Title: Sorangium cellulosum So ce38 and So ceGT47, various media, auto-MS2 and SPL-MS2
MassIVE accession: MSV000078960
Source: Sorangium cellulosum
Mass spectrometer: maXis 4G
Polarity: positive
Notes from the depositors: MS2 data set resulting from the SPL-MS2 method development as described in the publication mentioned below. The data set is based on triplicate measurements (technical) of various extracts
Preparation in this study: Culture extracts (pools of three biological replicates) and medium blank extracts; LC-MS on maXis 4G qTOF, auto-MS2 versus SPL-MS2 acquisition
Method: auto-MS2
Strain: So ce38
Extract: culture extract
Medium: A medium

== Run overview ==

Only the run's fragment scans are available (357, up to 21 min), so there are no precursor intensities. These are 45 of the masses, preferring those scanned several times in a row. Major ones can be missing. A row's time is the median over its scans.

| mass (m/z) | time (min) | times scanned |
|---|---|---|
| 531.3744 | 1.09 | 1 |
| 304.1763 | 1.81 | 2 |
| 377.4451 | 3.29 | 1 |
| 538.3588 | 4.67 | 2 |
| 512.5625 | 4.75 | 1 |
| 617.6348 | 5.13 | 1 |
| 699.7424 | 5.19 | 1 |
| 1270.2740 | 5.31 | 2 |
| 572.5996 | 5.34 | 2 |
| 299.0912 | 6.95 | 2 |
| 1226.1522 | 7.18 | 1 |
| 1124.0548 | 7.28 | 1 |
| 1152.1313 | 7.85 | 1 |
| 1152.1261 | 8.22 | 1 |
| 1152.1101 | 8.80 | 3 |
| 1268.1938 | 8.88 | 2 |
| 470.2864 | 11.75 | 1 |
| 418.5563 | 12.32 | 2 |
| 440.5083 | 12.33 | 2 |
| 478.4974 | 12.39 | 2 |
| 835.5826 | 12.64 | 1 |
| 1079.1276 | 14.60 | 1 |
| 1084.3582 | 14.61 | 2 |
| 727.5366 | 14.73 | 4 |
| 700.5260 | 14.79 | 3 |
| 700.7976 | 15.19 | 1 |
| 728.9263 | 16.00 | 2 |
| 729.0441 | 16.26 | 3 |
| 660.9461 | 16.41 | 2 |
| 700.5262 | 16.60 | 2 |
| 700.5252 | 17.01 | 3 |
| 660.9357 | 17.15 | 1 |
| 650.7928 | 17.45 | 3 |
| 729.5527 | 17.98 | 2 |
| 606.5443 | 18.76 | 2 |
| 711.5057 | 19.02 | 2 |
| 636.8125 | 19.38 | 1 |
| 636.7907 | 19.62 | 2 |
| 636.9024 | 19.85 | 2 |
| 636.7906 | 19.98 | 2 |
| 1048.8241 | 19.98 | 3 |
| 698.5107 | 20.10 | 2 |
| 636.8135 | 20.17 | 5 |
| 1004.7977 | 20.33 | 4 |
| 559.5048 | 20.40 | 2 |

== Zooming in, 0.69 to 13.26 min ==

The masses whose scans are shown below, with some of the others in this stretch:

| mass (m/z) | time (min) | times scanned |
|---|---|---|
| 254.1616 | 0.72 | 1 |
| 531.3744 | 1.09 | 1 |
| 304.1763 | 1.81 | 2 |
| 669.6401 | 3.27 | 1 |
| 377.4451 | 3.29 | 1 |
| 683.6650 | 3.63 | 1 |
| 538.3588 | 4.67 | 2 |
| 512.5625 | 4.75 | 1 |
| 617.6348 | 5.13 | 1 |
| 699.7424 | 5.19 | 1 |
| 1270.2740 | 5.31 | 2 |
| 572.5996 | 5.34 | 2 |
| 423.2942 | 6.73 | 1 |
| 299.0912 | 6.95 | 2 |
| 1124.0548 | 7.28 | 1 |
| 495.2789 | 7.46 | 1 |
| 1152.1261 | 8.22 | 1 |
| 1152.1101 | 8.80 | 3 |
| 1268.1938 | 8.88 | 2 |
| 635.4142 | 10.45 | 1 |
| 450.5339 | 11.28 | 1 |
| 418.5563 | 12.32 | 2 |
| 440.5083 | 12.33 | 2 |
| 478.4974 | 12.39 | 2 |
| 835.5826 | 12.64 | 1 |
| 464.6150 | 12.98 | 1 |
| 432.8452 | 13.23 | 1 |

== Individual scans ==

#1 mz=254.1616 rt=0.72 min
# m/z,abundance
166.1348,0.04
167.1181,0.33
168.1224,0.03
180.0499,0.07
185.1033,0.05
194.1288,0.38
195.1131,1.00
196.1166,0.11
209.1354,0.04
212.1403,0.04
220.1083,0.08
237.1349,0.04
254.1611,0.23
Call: Tentatively Verpacamide A, NC(N)=NCCCC1NC(=O)C2CCCN2C1=O or a related isomer (C11H19N5O2, [M+H]+). Class: Carboxylic acids and derivatives.
Fragment ions: 167.1181: C9H15N2O+ (C2H5N3O lost); 185.1033: C7H13N4O2+ (C4H7N lost); 194.1288: C10H16N3O+ (CH4N2O lost); 195.1131: C10H15N2O2+ (CH5N3 lost); 254.1611: C11H20N5O2+ precursor

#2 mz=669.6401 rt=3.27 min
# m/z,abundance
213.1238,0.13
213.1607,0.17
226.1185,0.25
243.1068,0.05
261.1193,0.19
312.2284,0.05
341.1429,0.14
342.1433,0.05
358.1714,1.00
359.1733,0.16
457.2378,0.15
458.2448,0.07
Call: Ranked ion formulas (unconfirmed): C41H86N2O2P+, score 0.13; C42H85O5+, score 0.11.

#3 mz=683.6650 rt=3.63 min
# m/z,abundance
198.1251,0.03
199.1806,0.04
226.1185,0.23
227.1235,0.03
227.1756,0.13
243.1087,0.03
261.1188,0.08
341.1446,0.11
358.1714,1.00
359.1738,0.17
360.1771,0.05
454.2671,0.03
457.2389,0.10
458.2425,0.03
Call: Ranked ion formulas (unconfirmed): C42H87N2O4+, score 0.40.

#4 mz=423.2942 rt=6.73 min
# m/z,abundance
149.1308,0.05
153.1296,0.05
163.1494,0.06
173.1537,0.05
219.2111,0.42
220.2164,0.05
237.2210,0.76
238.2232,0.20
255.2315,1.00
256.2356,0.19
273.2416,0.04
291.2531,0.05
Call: Ranked ion formulas (unconfirmed): C22H39N4O4+, score 0.12.

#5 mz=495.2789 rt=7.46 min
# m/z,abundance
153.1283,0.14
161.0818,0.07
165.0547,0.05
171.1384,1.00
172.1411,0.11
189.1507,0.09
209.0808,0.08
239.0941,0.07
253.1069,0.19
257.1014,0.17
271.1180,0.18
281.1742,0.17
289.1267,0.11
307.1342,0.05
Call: Ion formula probably C23H43O11+.
Fragment ions: 153.1283: C10H17O+; 161.0818: C7H13O4+; 165.0547: C9H9O3+; 171.1384: C10H19O2+; 209.0808: C11H13O4+; 253.1069: C13H17O5+; 257.1014: C12H17O6+; 271.1180: C13H19O6+; 289.1267: C13H21O7+

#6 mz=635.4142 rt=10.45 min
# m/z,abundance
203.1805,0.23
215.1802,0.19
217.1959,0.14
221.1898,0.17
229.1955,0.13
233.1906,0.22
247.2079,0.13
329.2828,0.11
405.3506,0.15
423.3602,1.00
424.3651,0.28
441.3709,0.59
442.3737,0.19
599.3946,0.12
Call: Likely formula C36H58O9 ([M+H]+, ion C36H59O9+).
Candidates for C36H58O9 [M+H]+, with the chance of each: soyasapogenol B 3-O-beta-glucuronide, CC1(C)CC(O)C2(C)CCC3(C)C(=CCC4C5(C)CCC(OC6OC(C(=O)O)C(O)C(O)C6O)C(C)(CO)C5CCC43C)C2C1 (0.23); not listed (0.77)
Fragment ions: 203.1805: C15H23+; 215.1802: C16H23+; 217.1959: C16H25+; 221.1898: C15H25O+; 229.1955: C17H25+; 233.1906: C16H25O+; 329.2828: C23H37O+; 405.3506: C30H45+; 423.3602: C30H47O+; 441.3709: C30H49O2+; 599.3946: C36H55O7+ (2 H2O lost)

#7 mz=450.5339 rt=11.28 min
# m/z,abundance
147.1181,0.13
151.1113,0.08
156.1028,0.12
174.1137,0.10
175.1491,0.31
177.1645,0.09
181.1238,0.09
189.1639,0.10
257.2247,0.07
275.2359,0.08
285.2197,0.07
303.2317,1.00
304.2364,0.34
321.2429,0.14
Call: Small ions: 156.1028 C8H14NO2+.

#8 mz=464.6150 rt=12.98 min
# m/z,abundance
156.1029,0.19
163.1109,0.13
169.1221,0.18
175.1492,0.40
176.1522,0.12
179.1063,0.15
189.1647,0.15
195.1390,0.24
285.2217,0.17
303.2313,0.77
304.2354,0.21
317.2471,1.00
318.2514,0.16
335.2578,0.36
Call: Small ions: 156.1029 C8H14NO2+.

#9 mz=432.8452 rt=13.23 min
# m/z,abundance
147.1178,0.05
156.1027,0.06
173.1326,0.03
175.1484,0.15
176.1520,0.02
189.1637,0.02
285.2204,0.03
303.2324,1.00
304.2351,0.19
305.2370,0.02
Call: Small ions: 156.1027 C8H14NO2+, 147.1178 C11H15+.

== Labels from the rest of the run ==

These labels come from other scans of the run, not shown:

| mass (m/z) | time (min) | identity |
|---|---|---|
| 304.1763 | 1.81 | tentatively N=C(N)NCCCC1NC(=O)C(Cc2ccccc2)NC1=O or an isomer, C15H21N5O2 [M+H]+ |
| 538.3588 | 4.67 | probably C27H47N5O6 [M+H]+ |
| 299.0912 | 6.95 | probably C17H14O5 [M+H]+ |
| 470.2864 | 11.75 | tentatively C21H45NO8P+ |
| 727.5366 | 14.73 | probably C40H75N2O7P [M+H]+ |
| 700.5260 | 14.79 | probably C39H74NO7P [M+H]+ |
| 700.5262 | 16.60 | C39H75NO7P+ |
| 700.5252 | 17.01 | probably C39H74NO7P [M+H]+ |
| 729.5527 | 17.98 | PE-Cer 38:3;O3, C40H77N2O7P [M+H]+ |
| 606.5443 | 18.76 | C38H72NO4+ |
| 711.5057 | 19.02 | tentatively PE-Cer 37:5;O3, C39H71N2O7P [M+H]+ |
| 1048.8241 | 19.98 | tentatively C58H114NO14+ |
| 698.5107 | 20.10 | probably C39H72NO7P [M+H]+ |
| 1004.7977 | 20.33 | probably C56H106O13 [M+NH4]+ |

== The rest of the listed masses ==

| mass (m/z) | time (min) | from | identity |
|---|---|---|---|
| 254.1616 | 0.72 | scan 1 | tentatively Verpacamide A or an isomer, C11H19N5O2 [M+H]+ |
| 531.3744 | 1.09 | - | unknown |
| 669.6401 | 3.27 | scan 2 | unknown |
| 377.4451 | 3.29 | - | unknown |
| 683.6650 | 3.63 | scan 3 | unknown |
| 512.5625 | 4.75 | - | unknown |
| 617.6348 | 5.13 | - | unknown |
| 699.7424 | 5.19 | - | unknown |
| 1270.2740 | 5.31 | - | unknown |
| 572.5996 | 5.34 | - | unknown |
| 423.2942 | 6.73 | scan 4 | unknown |
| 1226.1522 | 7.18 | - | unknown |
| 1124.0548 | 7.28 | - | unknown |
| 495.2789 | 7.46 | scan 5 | tentatively C23H43O11+ |
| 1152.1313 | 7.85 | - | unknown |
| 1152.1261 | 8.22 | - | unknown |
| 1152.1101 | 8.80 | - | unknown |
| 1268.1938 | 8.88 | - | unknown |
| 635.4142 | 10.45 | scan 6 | probably C36H58O9 [M+H]+ |
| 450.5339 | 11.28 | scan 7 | unknown |
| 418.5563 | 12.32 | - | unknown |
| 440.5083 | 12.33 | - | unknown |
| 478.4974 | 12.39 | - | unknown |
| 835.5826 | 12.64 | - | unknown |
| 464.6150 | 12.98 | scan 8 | unknown |
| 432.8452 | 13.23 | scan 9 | unknown |
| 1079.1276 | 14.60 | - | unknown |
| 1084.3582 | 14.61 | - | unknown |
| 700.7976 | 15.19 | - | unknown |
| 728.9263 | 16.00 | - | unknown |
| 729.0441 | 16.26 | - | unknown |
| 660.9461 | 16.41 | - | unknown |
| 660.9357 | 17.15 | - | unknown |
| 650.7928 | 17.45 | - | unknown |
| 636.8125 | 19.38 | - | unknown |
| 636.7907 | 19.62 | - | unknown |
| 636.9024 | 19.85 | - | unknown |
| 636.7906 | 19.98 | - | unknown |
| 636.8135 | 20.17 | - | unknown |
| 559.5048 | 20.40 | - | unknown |